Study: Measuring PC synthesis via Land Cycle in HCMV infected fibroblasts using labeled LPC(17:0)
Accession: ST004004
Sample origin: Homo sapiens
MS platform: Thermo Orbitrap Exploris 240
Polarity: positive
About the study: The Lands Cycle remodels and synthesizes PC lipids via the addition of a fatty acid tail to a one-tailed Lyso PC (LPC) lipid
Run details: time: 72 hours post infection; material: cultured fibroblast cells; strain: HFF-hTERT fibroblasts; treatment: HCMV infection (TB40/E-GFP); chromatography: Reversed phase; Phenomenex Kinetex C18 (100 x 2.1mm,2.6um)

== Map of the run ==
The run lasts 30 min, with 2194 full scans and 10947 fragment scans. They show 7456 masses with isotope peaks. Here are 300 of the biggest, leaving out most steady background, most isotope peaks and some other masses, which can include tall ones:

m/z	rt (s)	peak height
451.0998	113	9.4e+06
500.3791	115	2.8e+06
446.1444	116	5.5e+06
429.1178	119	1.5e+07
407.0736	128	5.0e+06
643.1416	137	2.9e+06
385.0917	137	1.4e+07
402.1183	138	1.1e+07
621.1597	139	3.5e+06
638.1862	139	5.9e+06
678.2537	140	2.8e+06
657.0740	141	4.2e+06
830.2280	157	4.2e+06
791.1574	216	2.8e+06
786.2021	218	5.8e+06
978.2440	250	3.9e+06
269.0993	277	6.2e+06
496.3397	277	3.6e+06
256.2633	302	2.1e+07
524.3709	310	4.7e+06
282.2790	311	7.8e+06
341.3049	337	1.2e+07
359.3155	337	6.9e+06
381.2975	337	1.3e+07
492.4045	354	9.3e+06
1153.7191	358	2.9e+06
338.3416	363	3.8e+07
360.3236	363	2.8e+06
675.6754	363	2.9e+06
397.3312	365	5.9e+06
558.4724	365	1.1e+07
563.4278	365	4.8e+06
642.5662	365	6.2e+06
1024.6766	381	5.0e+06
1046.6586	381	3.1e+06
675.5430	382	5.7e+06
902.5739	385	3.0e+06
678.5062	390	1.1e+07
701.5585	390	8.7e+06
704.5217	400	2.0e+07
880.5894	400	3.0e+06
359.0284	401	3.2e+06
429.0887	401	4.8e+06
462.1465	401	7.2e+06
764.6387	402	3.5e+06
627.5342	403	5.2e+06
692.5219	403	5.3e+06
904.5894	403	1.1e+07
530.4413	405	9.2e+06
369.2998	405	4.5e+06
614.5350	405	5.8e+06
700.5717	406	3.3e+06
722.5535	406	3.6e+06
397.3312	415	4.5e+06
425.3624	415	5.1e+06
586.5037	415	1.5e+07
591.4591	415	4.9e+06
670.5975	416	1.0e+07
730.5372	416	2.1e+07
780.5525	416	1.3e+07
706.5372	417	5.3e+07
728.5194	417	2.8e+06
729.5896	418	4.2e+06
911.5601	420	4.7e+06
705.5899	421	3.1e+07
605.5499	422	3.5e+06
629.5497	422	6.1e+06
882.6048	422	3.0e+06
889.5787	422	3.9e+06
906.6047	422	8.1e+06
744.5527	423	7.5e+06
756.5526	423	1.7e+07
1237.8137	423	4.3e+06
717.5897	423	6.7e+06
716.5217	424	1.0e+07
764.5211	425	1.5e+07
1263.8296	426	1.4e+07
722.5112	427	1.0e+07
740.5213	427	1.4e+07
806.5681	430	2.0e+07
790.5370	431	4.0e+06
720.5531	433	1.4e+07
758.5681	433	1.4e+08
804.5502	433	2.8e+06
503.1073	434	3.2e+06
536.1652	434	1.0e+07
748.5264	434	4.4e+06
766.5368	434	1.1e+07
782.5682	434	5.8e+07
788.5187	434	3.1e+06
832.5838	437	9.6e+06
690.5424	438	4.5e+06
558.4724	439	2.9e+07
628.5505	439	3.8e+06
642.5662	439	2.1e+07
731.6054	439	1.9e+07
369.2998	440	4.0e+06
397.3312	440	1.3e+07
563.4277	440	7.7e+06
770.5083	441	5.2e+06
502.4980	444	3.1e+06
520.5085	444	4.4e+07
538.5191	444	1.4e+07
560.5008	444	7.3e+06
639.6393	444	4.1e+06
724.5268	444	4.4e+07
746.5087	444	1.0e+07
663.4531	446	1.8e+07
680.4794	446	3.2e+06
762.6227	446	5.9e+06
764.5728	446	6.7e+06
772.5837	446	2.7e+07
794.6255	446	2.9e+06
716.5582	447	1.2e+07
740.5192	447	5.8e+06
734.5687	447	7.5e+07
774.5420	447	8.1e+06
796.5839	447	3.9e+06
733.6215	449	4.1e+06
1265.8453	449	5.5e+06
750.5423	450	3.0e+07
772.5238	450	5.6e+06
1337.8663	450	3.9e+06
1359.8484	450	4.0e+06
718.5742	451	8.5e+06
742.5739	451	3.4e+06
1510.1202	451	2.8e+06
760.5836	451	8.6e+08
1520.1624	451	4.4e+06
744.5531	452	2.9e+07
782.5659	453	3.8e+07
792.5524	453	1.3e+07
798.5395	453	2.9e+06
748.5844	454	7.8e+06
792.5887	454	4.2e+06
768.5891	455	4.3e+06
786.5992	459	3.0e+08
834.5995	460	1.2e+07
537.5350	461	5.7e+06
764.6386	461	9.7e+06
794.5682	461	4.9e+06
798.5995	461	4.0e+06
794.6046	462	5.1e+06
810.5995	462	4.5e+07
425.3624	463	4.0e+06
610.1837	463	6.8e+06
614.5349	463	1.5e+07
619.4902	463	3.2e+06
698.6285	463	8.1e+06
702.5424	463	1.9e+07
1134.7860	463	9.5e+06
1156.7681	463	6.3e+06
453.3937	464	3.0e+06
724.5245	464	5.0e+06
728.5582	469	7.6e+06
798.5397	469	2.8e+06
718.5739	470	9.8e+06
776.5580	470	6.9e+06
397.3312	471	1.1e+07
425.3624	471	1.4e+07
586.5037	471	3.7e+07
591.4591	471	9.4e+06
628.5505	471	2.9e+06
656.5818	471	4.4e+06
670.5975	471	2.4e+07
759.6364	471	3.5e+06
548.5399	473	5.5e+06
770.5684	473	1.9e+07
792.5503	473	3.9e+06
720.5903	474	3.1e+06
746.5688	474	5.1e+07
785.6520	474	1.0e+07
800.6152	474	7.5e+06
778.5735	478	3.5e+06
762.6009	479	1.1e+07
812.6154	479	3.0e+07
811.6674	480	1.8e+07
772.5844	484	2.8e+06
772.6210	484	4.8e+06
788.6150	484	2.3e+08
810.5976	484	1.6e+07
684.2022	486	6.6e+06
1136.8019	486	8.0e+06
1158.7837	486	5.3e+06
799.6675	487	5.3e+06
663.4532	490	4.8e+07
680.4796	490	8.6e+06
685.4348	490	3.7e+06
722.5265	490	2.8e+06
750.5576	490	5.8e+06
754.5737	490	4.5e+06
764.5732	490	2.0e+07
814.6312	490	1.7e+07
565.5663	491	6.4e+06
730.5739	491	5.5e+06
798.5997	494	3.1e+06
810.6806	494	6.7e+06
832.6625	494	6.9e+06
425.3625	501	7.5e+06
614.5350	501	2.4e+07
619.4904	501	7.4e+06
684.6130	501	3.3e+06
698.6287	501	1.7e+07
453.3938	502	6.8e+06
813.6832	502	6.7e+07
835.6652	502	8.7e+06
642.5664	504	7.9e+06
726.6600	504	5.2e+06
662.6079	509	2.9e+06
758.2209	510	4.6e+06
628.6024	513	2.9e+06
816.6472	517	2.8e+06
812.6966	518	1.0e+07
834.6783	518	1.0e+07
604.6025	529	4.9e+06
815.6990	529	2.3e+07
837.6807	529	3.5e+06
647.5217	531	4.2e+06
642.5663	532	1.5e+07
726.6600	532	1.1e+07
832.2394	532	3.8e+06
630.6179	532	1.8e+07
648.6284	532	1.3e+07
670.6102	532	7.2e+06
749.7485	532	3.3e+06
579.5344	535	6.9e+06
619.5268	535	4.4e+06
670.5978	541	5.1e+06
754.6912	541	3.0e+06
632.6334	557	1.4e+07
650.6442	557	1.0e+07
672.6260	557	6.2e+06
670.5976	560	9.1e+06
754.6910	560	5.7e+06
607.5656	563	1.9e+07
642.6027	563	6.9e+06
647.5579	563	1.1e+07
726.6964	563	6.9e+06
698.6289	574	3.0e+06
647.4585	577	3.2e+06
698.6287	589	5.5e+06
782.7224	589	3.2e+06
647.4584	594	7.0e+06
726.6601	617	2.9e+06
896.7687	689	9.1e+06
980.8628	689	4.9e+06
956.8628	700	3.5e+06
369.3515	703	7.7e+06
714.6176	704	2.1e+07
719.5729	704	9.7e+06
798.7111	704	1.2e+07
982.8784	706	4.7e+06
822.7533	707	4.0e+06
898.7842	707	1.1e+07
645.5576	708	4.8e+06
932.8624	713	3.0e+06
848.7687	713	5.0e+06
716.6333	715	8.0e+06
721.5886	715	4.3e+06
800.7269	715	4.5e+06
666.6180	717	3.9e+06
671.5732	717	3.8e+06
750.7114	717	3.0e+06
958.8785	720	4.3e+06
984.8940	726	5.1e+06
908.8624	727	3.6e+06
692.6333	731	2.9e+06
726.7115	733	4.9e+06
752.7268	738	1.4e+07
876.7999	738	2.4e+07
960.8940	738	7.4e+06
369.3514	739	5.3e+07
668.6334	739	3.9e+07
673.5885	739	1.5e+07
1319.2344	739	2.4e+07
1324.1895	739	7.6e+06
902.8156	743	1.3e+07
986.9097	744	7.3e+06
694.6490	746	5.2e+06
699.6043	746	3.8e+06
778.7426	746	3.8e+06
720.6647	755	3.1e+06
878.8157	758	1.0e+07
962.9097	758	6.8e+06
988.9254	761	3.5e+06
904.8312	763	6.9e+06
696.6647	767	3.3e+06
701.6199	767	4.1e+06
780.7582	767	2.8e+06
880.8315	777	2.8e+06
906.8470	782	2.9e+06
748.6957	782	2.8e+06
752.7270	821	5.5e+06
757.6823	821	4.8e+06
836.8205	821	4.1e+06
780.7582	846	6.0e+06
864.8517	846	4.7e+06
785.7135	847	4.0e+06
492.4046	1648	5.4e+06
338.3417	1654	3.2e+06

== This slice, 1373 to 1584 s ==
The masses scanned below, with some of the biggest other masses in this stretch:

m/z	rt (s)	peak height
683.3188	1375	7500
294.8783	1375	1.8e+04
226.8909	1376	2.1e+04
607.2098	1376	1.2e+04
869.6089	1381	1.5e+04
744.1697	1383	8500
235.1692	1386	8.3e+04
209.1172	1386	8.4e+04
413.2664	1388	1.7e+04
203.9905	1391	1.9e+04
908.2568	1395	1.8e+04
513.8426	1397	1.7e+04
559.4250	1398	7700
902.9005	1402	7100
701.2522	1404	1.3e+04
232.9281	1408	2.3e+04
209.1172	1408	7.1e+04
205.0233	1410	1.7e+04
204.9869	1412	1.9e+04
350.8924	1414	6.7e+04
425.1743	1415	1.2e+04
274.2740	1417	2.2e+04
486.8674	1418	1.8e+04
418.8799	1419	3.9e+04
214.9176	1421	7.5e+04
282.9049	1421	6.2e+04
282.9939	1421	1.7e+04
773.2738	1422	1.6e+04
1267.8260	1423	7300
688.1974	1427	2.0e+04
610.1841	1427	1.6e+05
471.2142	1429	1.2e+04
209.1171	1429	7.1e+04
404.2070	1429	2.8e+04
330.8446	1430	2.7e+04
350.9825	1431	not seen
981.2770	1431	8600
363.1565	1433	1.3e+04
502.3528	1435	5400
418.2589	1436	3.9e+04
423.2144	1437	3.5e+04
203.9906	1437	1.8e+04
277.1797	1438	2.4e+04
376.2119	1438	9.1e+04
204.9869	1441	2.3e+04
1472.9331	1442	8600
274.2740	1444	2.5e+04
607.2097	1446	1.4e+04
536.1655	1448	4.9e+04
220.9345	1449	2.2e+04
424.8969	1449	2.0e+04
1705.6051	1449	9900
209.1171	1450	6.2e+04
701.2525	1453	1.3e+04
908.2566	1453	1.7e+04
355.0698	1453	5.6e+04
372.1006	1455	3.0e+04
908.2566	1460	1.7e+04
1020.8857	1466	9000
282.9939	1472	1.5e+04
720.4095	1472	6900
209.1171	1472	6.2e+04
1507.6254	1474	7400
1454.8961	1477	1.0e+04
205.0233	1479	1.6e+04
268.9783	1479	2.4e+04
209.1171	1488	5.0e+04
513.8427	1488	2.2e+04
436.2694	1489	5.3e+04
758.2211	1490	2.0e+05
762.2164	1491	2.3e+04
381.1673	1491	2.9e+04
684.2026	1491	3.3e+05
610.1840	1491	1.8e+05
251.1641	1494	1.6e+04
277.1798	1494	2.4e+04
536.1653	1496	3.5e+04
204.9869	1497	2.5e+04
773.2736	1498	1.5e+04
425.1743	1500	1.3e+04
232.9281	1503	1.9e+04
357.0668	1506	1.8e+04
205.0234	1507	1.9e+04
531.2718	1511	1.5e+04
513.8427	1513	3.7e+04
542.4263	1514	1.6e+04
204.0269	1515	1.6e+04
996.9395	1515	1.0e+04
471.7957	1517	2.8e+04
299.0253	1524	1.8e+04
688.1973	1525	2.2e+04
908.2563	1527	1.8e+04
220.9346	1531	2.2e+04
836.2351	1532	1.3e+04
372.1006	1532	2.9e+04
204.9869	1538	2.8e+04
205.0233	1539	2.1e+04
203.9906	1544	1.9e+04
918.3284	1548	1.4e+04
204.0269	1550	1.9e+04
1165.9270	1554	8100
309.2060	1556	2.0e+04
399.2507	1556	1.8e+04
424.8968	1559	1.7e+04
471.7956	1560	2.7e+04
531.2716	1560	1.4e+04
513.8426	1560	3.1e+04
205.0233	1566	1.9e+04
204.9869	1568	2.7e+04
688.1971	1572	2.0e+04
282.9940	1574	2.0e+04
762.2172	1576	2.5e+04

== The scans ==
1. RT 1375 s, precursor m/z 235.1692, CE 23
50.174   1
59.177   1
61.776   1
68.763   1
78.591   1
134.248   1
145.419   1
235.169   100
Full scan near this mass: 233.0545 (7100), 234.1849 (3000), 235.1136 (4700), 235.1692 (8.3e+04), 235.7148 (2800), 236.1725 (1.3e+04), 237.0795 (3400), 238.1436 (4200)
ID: Best ion formula, uncertain: C15H23O2+. A better scan would help confirm this.

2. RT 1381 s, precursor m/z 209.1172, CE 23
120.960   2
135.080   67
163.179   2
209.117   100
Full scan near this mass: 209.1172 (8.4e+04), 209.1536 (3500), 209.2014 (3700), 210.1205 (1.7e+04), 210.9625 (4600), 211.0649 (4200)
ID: The ion is C12H17O3+.
Ranked candidates for C12H16O3 [M+H]+: ethyl 2-(4-methoxyphenyl)propanoate, CCOC(=O)C(C)c1ccc(OC)cc1 (14%); other (86%)
Peak assignments: 135.080 C9H11O+; 209.117 C12H17O3+ (precursor)

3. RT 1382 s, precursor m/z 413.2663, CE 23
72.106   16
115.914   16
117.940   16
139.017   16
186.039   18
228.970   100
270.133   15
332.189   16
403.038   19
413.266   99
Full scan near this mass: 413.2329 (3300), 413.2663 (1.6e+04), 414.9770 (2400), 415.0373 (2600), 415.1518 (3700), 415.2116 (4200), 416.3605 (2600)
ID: Best ion formula, uncertain: C24H38NaO4+. A better scan would help confirm this. Some main peaks are unassigned, so the spectrum may be mixed.

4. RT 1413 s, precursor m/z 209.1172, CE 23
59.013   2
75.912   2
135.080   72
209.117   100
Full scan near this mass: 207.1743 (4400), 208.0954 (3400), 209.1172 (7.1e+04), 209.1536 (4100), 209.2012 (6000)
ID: The ion is C12H17O3+.
Peak assignments: 135.080 C9H11O+; 209.117 C12H17O3+ (precursor)

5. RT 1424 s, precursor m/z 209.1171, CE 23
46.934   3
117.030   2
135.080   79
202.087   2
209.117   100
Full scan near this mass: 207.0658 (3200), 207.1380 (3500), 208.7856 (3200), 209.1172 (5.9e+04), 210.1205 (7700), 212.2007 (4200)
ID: The ion is C12H17O3+.
Peak assignments: 135.080 C9H11O+; 209.117 C12H17O3+ (precursor)

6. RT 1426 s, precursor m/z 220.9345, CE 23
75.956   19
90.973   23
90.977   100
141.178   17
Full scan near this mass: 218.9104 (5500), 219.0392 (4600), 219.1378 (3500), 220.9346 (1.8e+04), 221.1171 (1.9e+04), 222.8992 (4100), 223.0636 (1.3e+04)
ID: Likely inorganic or metal-containing ion. The spectrum may be mixed.

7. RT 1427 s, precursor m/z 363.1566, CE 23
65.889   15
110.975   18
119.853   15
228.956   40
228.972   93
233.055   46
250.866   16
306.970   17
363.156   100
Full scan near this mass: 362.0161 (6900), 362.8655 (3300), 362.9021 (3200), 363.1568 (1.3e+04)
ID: Best ion formula, uncertain: C21H24NaO4+. This ion alone may not settle the call. Some main peaks are unassigned, so the spectrum may be mixed.

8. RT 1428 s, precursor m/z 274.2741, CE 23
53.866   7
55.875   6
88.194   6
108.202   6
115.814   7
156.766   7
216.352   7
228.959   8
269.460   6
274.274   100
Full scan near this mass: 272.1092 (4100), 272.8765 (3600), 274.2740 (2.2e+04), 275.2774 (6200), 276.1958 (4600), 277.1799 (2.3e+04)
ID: Best ion formula, uncertain: C16H36NO2+. A better scan would help confirm this.

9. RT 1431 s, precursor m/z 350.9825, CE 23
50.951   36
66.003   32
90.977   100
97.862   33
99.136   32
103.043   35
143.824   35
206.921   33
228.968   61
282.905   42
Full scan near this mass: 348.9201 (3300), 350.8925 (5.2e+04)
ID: Likely inorganic or metal-containing ion.

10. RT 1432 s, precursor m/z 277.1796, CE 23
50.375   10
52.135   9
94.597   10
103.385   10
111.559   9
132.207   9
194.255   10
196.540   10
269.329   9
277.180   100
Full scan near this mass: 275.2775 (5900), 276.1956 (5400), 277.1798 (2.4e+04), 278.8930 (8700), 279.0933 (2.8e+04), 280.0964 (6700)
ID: The ion is C17H25O3+. A better scan would help confirm this.

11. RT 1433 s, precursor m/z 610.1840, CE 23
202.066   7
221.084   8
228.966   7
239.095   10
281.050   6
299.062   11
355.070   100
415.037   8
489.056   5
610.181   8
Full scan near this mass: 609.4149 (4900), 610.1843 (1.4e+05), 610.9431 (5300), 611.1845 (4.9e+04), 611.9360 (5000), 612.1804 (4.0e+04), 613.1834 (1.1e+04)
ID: Likely siloxane background ion.

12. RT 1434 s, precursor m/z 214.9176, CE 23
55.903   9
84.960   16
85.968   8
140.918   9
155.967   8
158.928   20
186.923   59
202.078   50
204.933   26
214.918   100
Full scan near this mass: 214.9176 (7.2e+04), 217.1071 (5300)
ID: Likely inorganic or metal-containing ion. A better scan would help confirm this.

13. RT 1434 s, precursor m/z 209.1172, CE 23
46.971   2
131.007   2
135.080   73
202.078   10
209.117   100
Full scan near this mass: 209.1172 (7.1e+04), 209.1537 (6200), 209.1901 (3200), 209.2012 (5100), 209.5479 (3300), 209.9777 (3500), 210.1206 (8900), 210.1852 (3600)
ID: The ion is C12H17O3+.
Peak assignments: 135.080 C9H11O+; 209.117 C12H17O3+ (precursor)

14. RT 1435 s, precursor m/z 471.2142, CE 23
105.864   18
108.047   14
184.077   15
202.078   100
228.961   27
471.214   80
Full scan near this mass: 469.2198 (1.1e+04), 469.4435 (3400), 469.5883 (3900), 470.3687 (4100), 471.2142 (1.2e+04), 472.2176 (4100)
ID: Candidate ion formulas, none certain: C19H38BrF2N4O2+ 0.13.

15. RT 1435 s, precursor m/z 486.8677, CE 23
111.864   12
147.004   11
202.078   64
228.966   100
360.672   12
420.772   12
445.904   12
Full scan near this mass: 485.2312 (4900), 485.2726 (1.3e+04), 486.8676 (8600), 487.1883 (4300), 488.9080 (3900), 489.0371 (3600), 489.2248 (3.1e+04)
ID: Likely inorganic or metal-containing ion.

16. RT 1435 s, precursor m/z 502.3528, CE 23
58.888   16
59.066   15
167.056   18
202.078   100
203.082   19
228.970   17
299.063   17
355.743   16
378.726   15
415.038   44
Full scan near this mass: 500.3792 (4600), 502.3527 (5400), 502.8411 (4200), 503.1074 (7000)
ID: Likely siloxane background ion.

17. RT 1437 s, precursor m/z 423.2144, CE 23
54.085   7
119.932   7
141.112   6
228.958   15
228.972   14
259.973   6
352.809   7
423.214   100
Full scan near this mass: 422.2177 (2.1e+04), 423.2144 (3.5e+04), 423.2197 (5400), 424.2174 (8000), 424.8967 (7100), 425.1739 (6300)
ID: Best ion formula, uncertain: C24H32NaO5+. This ion alone may not settle the call.

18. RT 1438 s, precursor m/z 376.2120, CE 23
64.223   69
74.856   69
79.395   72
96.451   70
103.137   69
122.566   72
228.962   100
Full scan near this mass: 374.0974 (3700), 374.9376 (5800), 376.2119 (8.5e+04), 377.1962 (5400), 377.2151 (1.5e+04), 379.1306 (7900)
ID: Best ion formula, uncertain: C21H30NO5+. This ion alone may not settle the call. Some main peaks are unassigned, so the spectrum may be mixed.

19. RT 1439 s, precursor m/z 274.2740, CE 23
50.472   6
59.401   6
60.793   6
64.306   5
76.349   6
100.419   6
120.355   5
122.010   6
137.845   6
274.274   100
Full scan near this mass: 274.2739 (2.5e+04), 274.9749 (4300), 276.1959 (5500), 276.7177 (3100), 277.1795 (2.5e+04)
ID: Best ion formula, uncertain: C16H36NO2+. A better scan would help confirm this.

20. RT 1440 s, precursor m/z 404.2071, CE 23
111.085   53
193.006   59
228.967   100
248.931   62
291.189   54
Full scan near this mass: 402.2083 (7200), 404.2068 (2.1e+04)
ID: Best ion formula, uncertain: C22H30NO6+. A better scan would help confirm this. Some main peaks are unassigned, so the spectrum may be mixed.

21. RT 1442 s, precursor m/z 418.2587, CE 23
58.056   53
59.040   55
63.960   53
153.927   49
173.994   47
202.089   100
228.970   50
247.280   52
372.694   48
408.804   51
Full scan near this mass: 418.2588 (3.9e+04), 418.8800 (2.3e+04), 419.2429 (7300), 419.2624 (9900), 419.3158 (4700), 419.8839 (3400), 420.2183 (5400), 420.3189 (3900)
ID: Best ion formula, uncertain: C24H36NO5+. A better scan would help confirm this. Some main peaks are unassigned, so the spectrum may be mixed.

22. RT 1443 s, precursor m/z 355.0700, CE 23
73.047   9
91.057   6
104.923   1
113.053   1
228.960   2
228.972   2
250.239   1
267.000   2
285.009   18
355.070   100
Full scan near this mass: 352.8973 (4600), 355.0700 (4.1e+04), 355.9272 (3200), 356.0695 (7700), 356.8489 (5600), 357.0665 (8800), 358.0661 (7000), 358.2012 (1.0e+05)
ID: Likely siloxane background ion.

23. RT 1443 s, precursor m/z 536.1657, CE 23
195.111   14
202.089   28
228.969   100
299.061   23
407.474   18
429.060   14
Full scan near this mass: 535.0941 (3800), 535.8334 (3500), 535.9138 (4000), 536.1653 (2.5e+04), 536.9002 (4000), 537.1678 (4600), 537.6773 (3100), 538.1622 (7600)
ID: Likely siloxane background ion. A better scan would help confirm this.

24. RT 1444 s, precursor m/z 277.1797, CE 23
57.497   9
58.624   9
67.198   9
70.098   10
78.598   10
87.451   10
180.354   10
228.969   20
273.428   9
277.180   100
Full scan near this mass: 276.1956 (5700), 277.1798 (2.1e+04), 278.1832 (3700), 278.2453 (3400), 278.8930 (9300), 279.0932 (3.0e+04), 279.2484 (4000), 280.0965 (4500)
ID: Best ion formula, uncertain: C17H25O3+. A better scan would help confirm this.

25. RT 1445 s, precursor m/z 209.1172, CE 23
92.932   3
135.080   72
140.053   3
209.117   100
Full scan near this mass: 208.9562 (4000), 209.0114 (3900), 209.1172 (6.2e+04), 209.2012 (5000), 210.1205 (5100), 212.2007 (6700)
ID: The ion is C12H17O3+.
Ranked candidates for C12H16O3 [M+H]+: ethyl 2-(4-methoxyphenyl)propanoate, CCOC(=O)C(C)c1ccc(OC)cc1 (14%); other (86%)
Peak assignments: 135.080 C9H11O+; 209.117 C12H17O3+ (precursor)

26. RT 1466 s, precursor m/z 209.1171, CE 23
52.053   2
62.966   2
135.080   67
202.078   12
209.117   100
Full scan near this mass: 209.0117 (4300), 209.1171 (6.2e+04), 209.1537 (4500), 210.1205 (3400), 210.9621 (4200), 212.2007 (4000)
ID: The ion is C12H17O3+.
Peak assignments: 135.080 C9H11O+; 209.117 C12H17O3+ (precursor)

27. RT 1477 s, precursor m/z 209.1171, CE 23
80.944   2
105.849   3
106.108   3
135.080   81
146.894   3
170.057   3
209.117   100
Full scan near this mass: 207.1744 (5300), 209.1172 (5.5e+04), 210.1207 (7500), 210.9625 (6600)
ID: The ion is C12H17O3+.
Ranked candidates for C12H16O3 [M+H]+: ethyl 2-(4-methoxyphenyl)propanoate, CCOC(=O)C(C)c1ccc(OC)cc1 (12%); other (88%)
Peak assignments: 135.080 C9H11O+; 209.117 C12H17O3+ (precursor)

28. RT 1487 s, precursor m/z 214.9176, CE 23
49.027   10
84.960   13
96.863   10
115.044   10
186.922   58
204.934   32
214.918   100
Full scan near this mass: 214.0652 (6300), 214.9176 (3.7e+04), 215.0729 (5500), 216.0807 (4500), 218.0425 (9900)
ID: Likely inorganic or metal-containing ion. A better scan would help confirm this.

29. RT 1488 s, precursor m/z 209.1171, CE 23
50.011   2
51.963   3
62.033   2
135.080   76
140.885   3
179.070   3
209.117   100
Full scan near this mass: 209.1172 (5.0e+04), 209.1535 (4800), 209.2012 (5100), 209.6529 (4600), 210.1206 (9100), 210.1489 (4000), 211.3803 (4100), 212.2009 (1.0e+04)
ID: The ion is C12H17O3+.
Peak assignments: 135.080 C9H11O+; 209.117 C12H17O3+ (precursor)

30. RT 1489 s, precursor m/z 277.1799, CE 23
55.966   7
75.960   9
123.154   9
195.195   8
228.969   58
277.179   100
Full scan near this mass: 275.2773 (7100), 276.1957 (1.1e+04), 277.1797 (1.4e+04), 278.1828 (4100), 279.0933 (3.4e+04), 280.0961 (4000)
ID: Best ion formula, uncertain: C17H25O3+. A better scan would help confirm this.

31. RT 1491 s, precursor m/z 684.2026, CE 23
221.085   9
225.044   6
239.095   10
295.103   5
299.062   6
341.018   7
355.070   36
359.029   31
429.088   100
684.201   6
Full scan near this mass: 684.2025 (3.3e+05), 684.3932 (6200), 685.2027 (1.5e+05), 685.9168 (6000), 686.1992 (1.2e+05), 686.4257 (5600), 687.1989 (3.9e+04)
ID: Likely siloxane background ion.

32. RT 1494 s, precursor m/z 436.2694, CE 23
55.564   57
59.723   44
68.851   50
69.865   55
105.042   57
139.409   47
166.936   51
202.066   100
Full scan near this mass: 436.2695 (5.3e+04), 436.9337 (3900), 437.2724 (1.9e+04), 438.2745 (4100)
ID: Best ion formula, uncertain: C24H38NO6+. A better scan would help confirm this. Some main peaks are unassigned, so the spectrum may be mixed.

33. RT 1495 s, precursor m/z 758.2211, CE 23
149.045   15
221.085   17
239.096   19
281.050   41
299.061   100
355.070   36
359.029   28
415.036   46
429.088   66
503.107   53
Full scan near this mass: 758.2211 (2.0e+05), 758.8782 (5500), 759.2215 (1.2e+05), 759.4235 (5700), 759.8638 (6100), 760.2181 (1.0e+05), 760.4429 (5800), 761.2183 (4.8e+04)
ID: Unassigned.

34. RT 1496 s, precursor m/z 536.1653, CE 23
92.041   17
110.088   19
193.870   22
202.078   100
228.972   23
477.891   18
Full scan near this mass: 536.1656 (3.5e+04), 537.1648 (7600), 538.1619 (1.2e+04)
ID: Likely siloxane background ion. A better scan would help confirm this.

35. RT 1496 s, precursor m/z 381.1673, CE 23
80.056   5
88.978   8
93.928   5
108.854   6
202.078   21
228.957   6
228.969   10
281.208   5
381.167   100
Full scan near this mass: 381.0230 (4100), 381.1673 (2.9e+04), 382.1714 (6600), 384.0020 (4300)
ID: The ion is C21H26NaO5+. A better scan would help confirm this.

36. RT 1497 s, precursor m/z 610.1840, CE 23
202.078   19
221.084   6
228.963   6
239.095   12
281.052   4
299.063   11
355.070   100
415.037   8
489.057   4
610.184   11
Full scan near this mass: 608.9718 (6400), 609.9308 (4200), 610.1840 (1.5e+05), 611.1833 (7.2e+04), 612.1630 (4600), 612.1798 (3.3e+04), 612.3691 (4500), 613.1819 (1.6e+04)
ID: Likely siloxane background ion.

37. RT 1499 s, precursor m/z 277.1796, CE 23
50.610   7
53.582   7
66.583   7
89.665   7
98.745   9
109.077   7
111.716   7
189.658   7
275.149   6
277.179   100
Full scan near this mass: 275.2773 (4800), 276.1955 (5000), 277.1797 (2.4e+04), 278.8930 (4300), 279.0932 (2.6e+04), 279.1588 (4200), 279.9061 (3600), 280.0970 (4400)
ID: Best ion formula, uncertain: C17H25O3+. A better scan would help confirm this.

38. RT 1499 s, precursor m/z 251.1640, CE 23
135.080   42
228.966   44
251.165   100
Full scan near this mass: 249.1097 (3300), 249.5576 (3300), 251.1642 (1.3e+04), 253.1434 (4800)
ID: Best ion formula, uncertain: C15H23O3+.

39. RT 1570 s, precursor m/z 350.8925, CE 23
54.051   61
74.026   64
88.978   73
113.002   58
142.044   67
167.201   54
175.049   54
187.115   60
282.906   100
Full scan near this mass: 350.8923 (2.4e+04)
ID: Likely inorganic or metal-containing ion. A better scan would help confirm this.

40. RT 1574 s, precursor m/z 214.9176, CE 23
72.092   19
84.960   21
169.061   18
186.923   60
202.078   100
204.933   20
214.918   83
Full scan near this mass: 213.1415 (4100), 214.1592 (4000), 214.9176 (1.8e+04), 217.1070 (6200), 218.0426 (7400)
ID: Best ion formula, uncertain: C5HClNaO4S+. A better scan would help confirm this.

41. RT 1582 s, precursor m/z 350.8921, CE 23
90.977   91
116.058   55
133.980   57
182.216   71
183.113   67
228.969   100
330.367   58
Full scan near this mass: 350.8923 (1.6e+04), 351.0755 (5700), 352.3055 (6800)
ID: Likely inorganic or metal-containing ion. A better scan would help confirm this.

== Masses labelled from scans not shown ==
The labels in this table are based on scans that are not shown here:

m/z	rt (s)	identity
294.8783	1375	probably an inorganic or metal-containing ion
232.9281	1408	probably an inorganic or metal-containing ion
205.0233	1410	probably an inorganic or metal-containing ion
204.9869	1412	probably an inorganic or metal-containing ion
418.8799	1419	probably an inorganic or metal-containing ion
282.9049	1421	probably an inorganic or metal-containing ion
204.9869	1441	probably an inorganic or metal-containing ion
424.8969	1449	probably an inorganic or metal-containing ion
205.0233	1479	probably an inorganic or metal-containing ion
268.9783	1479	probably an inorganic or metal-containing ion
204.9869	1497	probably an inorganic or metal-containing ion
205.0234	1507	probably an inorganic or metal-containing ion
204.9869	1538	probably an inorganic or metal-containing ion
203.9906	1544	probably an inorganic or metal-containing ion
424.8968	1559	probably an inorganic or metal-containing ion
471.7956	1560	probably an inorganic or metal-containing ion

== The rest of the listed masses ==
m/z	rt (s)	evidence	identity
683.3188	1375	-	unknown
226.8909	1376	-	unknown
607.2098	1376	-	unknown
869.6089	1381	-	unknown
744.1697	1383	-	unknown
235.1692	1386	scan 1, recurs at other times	tentatively C15H23O2+ (perhaps background, or a peak's tail)
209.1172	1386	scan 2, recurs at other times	C12H17O3+ (perhaps background, or a peak's tail)
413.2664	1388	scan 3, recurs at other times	tentatively C24H38NaO4+ (the spectrum may be mixed) (perhaps background, or a peak's tail)
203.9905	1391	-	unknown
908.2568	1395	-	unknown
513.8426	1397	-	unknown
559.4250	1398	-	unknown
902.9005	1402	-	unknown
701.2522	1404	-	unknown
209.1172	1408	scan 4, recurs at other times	C12H17O3+ (perhaps background, or a peak's tail)
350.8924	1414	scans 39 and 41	probably an inorganic or metal-containing ion
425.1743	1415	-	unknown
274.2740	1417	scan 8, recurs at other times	tentatively C16H36NO2+ (perhaps background, or a peak's tail)
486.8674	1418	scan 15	probably an inorganic or metal-containing ion
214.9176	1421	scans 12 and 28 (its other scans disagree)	probably an inorganic or metal-containing ion
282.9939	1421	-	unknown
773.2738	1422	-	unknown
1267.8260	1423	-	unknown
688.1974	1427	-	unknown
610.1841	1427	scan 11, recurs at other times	probably a siloxane background ion (perhaps background, or a peak's tail)
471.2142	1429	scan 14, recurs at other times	unknown (perhaps background, or a peak's tail)
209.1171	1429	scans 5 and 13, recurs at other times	C12H17O3+ (perhaps background, or a peak's tail)
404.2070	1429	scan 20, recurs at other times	tentatively C22H30NO6+ (the spectrum may be mixed) (perhaps background, or a peak's tail)
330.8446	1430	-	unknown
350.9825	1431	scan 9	probably an inorganic or metal-containing ion (not in the survey scan, so doubtful)
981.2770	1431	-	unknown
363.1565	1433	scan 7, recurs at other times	tentatively C21H24NaO4+ (the spectrum may be mixed) (perhaps background, or a peak's tail)
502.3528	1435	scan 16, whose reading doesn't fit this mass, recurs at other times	unknown (perhaps background, or a peak's tail)
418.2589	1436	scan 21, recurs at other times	tentatively C24H36NO5+ (the spectrum may be mixed) (perhaps background, or a peak's tail)
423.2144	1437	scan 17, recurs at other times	tentatively C24H32NaO5+ (perhaps background, or a peak's tail)
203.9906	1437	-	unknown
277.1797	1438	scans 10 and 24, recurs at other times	probably C17H25O3+ (perhaps background, or a peak's tail)
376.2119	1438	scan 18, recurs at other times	tentatively C21H30NO5+ (the spectrum may be mixed) (perhaps background, or a peak's tail)
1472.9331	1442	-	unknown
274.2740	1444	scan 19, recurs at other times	tentatively C16H36NO2+ (perhaps background, or a peak's tail)
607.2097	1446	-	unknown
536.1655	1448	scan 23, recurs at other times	probably a siloxane background ion (perhaps background, or a peak's tail)
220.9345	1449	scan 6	probably an inorganic or metal-containing ion
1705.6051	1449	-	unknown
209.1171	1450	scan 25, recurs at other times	C12H17O3+ (perhaps background, or a peak's tail)
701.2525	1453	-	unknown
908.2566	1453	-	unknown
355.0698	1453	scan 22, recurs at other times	probably a siloxane background ion (perhaps background, or a peak's tail)
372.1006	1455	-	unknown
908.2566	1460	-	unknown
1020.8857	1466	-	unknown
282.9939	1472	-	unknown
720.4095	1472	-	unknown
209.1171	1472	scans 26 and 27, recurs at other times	C12H17O3+ (perhaps background, or a peak's tail)
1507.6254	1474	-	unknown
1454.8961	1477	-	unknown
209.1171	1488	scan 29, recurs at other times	C12H17O3+ (perhaps background, or a peak's tail)
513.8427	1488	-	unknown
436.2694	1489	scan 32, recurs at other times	tentatively C24H38NO6+ (the spectrum may be mixed) (perhaps background, or a peak's tail)
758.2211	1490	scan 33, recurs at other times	unknown (perhaps background, or a peak's tail)
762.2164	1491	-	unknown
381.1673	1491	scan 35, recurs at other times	probably C21H26NaO5+ (perhaps background, or a peak's tail)
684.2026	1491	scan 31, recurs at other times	probably a siloxane background ion (perhaps background, or a peak's tail)
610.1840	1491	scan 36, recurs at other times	probably a siloxane background ion (perhaps background, or a peak's tail)
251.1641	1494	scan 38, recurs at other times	tentatively C15H23O3+ (perhaps background, or a peak's tail)
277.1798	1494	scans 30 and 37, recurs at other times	tentatively C17H25O3+ (perhaps background, or a peak's tail)
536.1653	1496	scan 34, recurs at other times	probably a siloxane background ion (perhaps background, or a peak's tail)
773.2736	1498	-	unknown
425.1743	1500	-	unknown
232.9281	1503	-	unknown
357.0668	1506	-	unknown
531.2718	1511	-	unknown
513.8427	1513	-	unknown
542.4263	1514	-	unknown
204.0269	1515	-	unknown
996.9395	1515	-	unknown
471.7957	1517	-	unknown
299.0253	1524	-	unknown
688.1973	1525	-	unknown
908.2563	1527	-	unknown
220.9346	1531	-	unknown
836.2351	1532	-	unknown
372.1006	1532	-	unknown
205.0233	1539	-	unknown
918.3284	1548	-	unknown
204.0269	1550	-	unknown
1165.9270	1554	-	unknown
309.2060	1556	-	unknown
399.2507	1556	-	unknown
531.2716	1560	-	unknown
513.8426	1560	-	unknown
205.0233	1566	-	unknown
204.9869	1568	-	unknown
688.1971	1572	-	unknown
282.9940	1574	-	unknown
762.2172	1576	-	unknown